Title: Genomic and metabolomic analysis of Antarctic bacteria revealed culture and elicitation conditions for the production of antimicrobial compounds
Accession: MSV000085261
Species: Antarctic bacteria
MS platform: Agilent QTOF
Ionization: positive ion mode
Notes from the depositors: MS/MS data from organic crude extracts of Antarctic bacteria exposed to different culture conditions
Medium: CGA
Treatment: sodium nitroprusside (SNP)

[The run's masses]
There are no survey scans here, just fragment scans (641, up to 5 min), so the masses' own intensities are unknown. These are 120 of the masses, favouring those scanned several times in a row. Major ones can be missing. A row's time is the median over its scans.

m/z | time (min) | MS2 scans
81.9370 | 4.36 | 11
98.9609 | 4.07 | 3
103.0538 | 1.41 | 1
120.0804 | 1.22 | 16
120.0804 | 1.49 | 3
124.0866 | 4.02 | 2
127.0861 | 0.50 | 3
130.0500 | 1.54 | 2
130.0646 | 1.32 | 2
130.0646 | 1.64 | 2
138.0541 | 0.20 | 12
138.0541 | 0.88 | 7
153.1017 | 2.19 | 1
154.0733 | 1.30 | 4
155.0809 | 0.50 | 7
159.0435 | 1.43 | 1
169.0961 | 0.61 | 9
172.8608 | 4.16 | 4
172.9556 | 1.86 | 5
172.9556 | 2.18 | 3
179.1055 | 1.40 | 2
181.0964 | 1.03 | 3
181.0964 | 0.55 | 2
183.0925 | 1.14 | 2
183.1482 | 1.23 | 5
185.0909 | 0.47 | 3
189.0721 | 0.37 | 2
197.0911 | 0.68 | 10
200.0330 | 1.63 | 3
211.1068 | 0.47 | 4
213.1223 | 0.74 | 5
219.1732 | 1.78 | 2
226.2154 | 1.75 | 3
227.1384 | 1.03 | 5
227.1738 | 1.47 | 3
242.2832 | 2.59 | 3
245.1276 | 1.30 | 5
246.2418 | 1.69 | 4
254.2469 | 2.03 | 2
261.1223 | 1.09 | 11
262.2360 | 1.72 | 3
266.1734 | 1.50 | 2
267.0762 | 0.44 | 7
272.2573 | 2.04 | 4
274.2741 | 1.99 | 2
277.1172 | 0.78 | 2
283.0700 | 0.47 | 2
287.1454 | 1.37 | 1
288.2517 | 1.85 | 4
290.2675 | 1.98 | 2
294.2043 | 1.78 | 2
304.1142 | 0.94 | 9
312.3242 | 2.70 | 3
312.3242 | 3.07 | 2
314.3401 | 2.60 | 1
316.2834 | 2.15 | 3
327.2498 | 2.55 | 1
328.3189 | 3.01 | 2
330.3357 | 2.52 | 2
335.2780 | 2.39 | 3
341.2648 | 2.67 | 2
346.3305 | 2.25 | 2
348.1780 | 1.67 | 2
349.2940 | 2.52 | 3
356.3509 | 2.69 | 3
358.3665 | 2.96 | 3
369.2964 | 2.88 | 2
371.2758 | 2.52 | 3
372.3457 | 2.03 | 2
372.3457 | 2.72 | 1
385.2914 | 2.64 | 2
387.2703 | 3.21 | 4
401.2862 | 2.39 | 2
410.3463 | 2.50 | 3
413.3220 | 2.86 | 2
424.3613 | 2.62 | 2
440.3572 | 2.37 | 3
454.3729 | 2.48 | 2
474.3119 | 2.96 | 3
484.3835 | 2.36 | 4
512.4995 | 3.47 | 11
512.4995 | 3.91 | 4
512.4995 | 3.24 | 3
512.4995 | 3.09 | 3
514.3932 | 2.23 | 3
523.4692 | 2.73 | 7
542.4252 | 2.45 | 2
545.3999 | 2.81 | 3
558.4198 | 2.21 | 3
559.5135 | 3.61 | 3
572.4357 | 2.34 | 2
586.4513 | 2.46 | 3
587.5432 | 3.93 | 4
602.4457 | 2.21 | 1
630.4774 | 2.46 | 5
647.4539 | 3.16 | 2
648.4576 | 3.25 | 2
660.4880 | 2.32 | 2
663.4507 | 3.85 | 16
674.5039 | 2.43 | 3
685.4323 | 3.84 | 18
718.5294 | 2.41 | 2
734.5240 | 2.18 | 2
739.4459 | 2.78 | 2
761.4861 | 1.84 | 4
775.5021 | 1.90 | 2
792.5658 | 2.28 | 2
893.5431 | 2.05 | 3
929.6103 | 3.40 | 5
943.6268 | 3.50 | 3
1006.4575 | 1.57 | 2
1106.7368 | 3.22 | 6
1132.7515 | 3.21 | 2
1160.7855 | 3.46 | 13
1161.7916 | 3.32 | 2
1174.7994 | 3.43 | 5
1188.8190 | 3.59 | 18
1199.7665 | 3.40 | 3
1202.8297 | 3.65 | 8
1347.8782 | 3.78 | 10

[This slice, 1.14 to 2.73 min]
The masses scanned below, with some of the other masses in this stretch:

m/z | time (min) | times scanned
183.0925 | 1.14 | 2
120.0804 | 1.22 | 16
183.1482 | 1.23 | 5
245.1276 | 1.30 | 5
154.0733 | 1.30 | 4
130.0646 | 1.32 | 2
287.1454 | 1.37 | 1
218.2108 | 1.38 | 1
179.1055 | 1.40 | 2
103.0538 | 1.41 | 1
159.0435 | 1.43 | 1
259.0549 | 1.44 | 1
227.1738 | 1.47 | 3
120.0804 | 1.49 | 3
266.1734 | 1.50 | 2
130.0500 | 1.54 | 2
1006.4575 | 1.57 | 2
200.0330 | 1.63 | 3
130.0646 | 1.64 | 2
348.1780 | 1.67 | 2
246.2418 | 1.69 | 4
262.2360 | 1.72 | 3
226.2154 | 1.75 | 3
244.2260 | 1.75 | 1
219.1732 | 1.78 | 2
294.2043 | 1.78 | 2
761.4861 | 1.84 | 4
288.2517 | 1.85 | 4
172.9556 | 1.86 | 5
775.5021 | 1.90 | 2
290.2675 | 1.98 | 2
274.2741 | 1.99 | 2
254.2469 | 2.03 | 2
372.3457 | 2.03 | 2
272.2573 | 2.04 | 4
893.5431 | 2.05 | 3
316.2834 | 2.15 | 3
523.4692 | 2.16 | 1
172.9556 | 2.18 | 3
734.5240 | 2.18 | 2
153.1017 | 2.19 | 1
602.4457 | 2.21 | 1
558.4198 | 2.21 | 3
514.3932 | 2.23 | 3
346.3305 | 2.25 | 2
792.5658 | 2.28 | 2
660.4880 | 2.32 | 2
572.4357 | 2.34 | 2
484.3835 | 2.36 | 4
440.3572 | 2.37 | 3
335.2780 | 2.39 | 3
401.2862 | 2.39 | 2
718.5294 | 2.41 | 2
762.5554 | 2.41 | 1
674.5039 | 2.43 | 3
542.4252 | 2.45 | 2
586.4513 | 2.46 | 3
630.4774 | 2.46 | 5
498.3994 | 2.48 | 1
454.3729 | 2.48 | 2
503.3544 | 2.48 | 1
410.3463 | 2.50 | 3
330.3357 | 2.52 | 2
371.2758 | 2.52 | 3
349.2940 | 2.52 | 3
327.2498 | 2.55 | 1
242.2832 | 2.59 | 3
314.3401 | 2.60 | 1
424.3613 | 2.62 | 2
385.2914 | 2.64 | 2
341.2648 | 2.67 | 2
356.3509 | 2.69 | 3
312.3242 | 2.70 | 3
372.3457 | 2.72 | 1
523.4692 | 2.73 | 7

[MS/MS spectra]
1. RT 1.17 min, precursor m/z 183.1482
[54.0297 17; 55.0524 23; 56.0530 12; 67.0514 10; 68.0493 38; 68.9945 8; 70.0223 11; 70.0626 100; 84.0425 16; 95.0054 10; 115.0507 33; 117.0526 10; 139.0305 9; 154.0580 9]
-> The ion is C10H19N2O+. A better scan would help confirm this. Some main peaks are unassigned, so the spectrum may be mixed.

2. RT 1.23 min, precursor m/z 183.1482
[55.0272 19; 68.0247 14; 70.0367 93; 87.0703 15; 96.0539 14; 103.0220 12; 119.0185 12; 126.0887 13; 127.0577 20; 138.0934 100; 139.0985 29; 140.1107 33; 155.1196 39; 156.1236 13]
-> The ion is C10H19N2O+. A better scan would help confirm this. Some main peaks are unassigned, so the spectrum may be mixed.

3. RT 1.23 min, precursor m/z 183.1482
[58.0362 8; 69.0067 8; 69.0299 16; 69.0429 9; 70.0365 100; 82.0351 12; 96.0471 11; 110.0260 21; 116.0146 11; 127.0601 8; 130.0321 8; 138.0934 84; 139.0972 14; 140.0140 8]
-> The ion is C10H19N2O+. A better scan would help confirm this. Some main peaks are unassigned, so the spectrum may be mixed.

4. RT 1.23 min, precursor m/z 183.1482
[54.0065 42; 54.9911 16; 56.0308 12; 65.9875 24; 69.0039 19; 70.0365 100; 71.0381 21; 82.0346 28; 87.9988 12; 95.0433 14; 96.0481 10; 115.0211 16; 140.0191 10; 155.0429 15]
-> Ion formula probably C10H19N2O+. A better scan would help confirm this. Some main peaks are unassigned, so the spectrum may be mixed.

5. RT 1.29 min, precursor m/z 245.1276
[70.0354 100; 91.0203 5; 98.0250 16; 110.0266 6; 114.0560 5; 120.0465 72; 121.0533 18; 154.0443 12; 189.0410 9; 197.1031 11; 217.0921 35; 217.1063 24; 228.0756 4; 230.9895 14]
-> Ion formula probably C14H17N2O2+. A better scan would help confirm this.

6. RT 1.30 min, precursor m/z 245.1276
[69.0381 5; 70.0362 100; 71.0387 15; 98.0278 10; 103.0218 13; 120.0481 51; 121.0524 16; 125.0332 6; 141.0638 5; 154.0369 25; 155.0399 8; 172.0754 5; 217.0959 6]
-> Ion formula probably C14H17N2O2+. A better scan would help confirm this. Some main peaks are unassigned, so the spectrum may be mixed.

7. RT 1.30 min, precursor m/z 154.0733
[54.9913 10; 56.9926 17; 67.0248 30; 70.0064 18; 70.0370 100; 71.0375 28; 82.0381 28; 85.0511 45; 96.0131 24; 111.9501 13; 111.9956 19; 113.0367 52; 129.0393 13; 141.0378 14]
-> Ion formula probably C5H8N5O+. A better scan would help confirm this.

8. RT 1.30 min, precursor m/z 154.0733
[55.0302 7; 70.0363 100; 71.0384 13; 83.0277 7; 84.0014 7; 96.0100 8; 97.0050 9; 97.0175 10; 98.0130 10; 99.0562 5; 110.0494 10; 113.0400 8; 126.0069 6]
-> Ion formula probably C5H8N5O+. A better scan would help confirm this. Some main peaks are unassigned, so the spectrum may be mixed.

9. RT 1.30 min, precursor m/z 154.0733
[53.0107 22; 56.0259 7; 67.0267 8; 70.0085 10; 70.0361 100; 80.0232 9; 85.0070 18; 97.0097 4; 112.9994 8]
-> Ion formula probably C5H8N5O+. A better scan would help confirm this. Some main peaks are unassigned, so the spectrum may be mixed.

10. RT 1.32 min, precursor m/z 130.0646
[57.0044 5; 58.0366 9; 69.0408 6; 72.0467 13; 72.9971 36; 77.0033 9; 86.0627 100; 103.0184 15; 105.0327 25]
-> Ion formula probably C9H8N+. A better scan would help confirm this.

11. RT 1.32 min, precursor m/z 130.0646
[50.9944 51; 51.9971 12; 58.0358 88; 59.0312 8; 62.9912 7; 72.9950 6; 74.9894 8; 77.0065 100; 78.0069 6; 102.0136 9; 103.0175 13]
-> Ion formula probably C9H8N+. A better scan would help confirm this. Some main peaks are unassigned, so the spectrum may be mixed.

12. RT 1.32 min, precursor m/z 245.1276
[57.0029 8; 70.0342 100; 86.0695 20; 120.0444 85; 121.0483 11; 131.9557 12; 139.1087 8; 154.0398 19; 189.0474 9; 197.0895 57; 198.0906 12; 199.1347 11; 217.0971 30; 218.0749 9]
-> Ion formula probably C14H17N2O2+. A better scan would help confirm this.

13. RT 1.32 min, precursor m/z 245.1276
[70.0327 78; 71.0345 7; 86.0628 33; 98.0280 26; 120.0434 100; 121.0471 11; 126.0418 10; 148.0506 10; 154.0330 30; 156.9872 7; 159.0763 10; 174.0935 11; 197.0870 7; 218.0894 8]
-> Ion formula probably C14H17N2O2+. A better scan would help confirm this. Some main peaks are unassigned, so the spectrum may be mixed.

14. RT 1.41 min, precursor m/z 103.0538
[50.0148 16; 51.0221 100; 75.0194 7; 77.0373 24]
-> The ion is C8H7+. Confidence 0.99.
Assigned peaks: 51.0221 C4H3+; 77.0373 C6H5+

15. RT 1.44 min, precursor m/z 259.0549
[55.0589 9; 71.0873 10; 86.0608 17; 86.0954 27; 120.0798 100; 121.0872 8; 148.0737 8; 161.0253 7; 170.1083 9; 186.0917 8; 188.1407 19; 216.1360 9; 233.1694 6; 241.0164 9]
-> Small ions: 86.0608 C4H8NO+.

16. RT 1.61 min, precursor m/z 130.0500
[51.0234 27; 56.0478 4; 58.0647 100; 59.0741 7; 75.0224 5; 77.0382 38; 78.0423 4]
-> Ion C5H8NO3+, likely [M+H]+ of C5H7NO3; structure open. A better scan would help confirm this. Confidence 0.73.
Possible structures for C5H7NO3 [M+H]+ (probability): 4-Oxoproline, O=C1CNC(C(=O)O)C1 4%; Pyroglutamic acid, O=C1CCC(C(=O)O)N1 3%; 3-aminooxane-2,6-dione, NC1CCC(=O)OC1=O 3%; something else 90%
Assigned peaks: 51.0234 C4H3+; 56.0478 C3H6N+; 58.0647 C3H8N+

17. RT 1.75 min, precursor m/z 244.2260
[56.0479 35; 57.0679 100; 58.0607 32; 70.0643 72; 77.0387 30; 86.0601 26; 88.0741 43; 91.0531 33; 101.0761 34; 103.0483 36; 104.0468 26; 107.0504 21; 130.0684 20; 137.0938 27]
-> Ion C14H30NO2+, likely [M+H]+ of C14H29NO2; structure open. Some main peaks are unassigned, so the spectrum may be mixed.

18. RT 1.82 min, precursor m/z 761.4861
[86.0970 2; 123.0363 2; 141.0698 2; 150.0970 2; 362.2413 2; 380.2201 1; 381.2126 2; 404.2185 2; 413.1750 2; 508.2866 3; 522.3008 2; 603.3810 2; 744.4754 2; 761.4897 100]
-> Small ions: 141.0698 C11H9+, 86.0970 C5H12N+. Commonly read as 86.0970 (leucine or isoleucine immonium), though other structures fit.

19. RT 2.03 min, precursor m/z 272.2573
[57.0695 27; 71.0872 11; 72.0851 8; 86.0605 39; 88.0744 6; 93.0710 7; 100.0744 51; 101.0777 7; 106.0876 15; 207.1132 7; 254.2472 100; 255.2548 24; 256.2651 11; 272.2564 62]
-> Ion C16H34NO2+, likely [M+H]+ of C16H33NO2; structure open. Confidence 0.77.
Possible structures for C16H33NO2 [M+H]+ (probability): CCCCCCCCCCCCN1CCOC(O)C1 (in silico) 11%; something else 89%
Assigned peaks: 57.0695 C4H9+; 86.0605 C4H8NO+; 88.0744 C4H10NO+; 93.0710 C7H9+; 100.0744 C5H10NO+; 254.2472 C16H32NO+; 272.2564 C16H34NO2+ (precursor)

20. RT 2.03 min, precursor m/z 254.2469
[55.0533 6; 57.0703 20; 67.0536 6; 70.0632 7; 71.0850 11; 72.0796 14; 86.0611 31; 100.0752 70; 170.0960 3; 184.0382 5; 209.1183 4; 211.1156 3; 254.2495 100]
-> The ion is C16H32NO+. Confidence 0.99.
Assigned peaks: 55.0533 C4H7+; 57.0703 C4H9+; 67.0536 C5H7+; 71.0850 C5H11+; 72.0796 C4H10N+; 86.0611 C4H8NO+; 100.0752 C5H10NO+; 254.2495 C16H32NO+ (precursor)

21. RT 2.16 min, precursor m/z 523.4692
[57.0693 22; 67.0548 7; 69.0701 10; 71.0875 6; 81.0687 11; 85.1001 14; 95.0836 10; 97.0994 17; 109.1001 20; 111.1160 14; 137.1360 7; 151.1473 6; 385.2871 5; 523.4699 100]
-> Tentative formulas, best first: C33H63O4+, score 0.79. If right, neutral C33H62O4, [M+H]+. Under C33H63O4+: assigned ions: 151.1473 C11H19+, 111.1160 C8H15+, 109.1001 C8H13+, 97.0994 C7H13+, 95.0836 C7H11+, 85.1001 C6H13+, 81.0687 C6H9+, 69.0701 C5H9+, 67.0548 C5H7+, 57.0693 C4H9+.

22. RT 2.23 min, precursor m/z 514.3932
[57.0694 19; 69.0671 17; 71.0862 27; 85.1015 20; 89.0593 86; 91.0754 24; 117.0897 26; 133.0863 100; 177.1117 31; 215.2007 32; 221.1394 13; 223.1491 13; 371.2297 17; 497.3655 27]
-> Ion C25H56NO9+, likely [M+NH4]+ of C25H52O9; structure open. Confidence 0.93.
Possible structures for C25H52O9 [M+NH4]+ (probability): CCCCCCCCCOCCOCCOCCOCCOCCOCCOCCOCCO 49%; something else 51%
Assigned peaks: 57.0694 C4H9+; 71.0862 C5H11+; 85.1015 C6H13+; 89.0593 C4H9O2+; 91.0754 C4H11O2+; 117.0897 C6H13O2+; 133.0863 C6H13O3+; 177.1117 C8H17O4+; 215.2007 C13H27O2+; 221.1394 C10H21O5+; 223.1491 C17H19+; 371.2297 C16H35O9+; 497.3655 C25H53O9+

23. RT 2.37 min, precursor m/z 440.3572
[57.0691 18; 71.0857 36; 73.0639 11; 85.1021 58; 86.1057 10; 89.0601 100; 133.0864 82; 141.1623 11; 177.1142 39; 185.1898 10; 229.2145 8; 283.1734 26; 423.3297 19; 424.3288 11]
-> The ion is C22H50NO7+. Confidence 1.00.
Assigned peaks: 57.0691 C4H9+; 71.0857 C5H11+; 73.0639 C4H9O+; 85.1021 C6H13+; 89.0601 C4H9O2+; 133.0864 C6H13O3+; 141.1623 C10H21+; 185.1898 C12H25O+; 229.2145 C14H29O2+; 283.1734 C12H27O7+; 423.3297 C22H47O7+; 424.3288 C21H46NO7+

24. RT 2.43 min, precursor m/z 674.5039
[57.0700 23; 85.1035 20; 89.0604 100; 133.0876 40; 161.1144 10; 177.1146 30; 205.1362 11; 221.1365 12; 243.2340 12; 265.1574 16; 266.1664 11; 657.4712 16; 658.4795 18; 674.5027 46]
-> The ion is C33H72NO12+. Confidence 1.00.
Assigned peaks: 57.0700 C4H9+; 89.0604 C4H9O2+; 221.1365 C10H21O5+; 265.1574 C19H21O+; 657.4712 C33H69O12+; 674.5027 C33H72NO12+ (precursor)

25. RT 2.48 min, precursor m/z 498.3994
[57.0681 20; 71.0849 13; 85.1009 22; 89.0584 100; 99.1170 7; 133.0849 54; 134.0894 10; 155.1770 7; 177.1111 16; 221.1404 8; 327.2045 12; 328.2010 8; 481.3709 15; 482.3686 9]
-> Tentatively CCCCCCCCCCCOCCOCCOCCOCCOCCOCCOCCO or a related isomer (C25H52O8, [M+NH4]+). Confidence 0.53.
Assigned peaks: 57.0681 C4H9+; 71.0849 C5H11+; 85.1009 C6H13+; 89.0584 C4H9O2+; 99.1170 C7H15+; 133.0849 C6H13O3+; 177.1111 C8H17O4+; 481.3709 C25H53O8+; 482.3686 C24H52NO8+

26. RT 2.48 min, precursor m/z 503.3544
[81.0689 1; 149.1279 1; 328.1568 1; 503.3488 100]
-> Elutes with scan 25, and together they fit one molecule, C25H52O8, as [M+NH4]+ there and [M+Na]+ here. The ion is then C25H52NaO8+.
Assigned peaks: 81.0689 C6H9+; 503.3488 C25H52NaO8+ (precursor)

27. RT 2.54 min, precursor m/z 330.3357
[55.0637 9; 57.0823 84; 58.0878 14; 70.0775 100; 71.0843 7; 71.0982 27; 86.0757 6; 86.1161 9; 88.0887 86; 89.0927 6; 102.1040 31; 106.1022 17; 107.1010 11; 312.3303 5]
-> Ion formula probably C20H44NO2+. Confidence 0.59.
Assigned peaks: 71.0843 C5H11+

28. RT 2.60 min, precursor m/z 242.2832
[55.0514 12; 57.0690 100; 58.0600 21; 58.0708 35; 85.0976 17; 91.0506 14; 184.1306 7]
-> The ion is C16H36N+. A better scan would help confirm this. Confidence 0.96.
Assigned peaks: 57.0690 C4H9+

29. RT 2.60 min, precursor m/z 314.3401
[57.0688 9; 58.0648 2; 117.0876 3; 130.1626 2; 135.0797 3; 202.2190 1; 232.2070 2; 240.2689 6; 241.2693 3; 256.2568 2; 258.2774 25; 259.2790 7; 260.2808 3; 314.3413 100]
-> Mass differences fit C4H8 to 258.2774. Tentative formulas, best first: C20H44NO+, score 0.77. If right, neutral C20H43NO, [M+H]+. Under C20H44NO+: fragment formulas: 258.2774 C16H36NO+, 240.2689 C16H34N+, 58.0648 C3H8N+, 57.0688 C4H9+.

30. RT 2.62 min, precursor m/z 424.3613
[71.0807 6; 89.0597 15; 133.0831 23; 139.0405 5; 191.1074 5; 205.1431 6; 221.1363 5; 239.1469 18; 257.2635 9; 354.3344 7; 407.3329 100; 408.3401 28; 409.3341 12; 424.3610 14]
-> [M+NH4]+ of C22H46O6; probably Laureth-5, CCCCCCCCCCCCOCCOCCOCCOCCOCCO or a near isomer. Confidence 0.77.
Assigned peaks: 205.1431 C10H21O4+; 239.1469 C10H23O6+; 407.3329 C22H47O6+; 424.3610 C22H50NO6+ (precursor)

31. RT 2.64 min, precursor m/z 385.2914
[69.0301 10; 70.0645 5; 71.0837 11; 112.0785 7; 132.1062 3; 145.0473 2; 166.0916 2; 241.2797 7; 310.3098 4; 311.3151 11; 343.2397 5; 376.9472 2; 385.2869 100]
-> Small ions: 71.0837 C5H11+, 70.0645 C4H8N+. Commonly read as 70.0645 (proline immonium), though other structures fit.

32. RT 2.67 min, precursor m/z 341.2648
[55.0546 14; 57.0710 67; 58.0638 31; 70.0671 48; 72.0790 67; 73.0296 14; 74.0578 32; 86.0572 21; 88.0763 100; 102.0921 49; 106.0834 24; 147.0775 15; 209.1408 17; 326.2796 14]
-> The ion is C18H38NaO4+. Another ion of the same compound would help confirm this. Some main peaks are unassigned, so the spectrum may be mixed.

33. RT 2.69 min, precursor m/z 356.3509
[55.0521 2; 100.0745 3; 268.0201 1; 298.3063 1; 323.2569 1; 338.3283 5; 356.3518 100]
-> Ion formula probably C22H46NO2+.

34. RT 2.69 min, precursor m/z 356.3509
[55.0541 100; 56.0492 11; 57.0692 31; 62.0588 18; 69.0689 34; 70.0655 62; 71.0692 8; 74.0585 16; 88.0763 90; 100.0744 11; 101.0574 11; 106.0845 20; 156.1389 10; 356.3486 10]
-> Tentatively n-oleyldiethanolamine, CCCCCCCCC=CCCCCCCCCN(CCO)CCO or a related isomer (C22H45NO2, [M+H]+). Confidence 0.67.
Assigned peaks: 55.0541 C4H7+; 56.0492 C3H6N+; 57.0692 C4H9+; 62.0588 C2H8NO+; 69.0689 C5H9+; 70.0655 C4H8N+; 74.0585 C3H8NO+; 88.0763 C4H10NO+; 100.0744 C5H10NO+; 106.0845 C4H12NO2+; 156.1389 C9H18NO+; 356.3486 C22H46NO2+ (precursor)

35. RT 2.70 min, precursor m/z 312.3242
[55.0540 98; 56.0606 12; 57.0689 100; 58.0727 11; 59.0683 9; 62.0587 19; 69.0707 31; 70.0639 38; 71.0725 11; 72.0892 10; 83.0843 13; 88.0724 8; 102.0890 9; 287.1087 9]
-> Ion C20H42NO+, likely [M+H]+ of C20H41NO; structure open. Confidence 0.78.
Assigned peaks: 55.0540 C4H7+; 57.0689 C4H9+; 62.0587 C2H8NO+; 69.0707 C5H9+; 70.0639 C4H8N+; 83.0843 C6H11+

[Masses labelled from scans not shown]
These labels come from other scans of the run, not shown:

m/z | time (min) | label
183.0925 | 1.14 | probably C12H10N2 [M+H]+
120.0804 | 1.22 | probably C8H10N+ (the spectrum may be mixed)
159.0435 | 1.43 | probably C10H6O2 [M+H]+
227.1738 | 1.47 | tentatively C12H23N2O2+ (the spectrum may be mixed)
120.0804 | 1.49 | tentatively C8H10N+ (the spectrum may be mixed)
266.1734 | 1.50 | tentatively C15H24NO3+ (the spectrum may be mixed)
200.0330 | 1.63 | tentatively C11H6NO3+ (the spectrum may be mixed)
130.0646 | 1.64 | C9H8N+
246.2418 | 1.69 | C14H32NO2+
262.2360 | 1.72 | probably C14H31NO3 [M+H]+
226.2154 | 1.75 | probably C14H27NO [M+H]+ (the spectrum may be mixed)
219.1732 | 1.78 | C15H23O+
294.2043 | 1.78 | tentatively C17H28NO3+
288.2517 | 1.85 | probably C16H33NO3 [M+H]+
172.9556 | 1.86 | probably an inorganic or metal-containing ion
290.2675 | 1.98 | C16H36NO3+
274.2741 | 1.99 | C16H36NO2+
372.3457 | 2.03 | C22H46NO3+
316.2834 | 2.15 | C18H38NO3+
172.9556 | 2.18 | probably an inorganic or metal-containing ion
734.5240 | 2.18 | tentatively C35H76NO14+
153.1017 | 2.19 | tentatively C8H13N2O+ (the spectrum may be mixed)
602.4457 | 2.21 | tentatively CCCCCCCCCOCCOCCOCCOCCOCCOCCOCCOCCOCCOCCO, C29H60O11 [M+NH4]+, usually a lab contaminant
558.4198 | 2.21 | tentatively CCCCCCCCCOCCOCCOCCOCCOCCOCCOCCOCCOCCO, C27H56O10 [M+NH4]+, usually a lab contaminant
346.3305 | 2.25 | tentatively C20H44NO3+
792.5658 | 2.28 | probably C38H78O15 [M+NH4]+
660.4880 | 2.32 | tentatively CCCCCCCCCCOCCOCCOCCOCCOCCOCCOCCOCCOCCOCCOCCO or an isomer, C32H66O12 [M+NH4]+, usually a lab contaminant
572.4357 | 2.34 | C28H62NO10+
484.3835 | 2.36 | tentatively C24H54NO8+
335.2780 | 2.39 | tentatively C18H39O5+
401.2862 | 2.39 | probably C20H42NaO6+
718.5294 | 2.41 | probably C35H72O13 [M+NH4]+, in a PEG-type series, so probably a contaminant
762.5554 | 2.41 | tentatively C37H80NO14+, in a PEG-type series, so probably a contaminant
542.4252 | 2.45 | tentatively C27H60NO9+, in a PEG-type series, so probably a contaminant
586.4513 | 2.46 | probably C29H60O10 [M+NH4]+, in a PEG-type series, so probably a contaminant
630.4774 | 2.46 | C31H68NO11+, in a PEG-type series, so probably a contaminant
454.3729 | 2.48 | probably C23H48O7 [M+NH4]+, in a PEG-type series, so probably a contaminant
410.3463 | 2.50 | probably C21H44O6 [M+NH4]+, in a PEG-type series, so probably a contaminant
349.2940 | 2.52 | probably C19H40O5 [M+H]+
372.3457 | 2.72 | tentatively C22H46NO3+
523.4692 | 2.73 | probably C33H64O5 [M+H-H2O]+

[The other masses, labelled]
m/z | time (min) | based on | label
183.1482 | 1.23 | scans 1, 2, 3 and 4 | probably C10H19N2O+ (the spectrum may be mixed)
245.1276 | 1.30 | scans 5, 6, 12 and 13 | tentatively C14H17N2O2+
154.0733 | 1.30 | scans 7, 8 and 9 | tentatively C5H8N5O+
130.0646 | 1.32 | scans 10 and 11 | tentatively C9H8N+
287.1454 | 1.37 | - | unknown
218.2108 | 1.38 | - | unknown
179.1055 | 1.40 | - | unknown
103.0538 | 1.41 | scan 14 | C8H7+
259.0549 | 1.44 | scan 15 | unknown
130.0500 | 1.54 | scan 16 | probably C5H7NO3 [M+H]+
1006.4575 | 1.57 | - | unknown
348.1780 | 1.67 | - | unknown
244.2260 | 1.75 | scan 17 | probably C14H29NO2 [M+H]+ (the spectrum may be mixed)
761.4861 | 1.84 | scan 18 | unknown
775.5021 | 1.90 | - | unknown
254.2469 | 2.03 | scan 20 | C16H32NO+
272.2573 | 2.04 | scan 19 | probably C16H33NO2 [M+H]+
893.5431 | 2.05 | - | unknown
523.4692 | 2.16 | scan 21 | unknown
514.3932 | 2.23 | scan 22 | probably C25H52O9 [M+NH4]+
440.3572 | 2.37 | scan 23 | C22H50NO7+
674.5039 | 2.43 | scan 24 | C33H72NO12+, in a PEG-type series, so probably a contaminant
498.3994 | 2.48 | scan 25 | tentatively CCCCCCCCCCCOCCOCCOCCOCCOCCOCCOCCO or an isomer, C25H52O8 [M+NH4]+, usually a lab contaminant
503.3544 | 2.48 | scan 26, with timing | probably [M+Na]+ of the molecule that gives 498.3994 (tentatively CCCCCCCCCCCOCCOCCOCCOCCOCCOCCOCCO or an isomer), usually a lab contaminant
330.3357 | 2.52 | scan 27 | tentatively C20H44NO2+
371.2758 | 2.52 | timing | probably [M+Na]+ of the molecule that gives 349.2940 (C19H40O5)
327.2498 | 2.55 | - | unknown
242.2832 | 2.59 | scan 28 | probably C16H36N+
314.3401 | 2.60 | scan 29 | unknown
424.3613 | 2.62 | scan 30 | likely Laureth-5 or an isomer, C22H46O6 [M+NH4]+, usually a lab contaminant
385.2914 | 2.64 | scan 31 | unknown
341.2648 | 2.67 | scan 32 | probably C18H38NaO4+ (the spectrum may be mixed)
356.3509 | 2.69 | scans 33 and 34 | tentatively n-oleyldiethanolamine or an isomer, C22H45NO2 [M+H]+, usually a lab contaminant
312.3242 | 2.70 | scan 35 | probably C20H41NO [M+H]+

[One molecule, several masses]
- At 2.48 min, 2 masses probably come from one molecule, tentatively CCCCCCCCCCCOCCOCCOCCOCCOCCOCCOCCO or an isomer (C25H52O8), usually a lab contaminant: 498.3994 [M+NH4]+ and 503.3544 [M+Na]+.
- At 2.52 min, 2 masses probably come from one molecule, C19H40O5: 349.2940 [M+H]+ and 371.2758 [M+Na]+.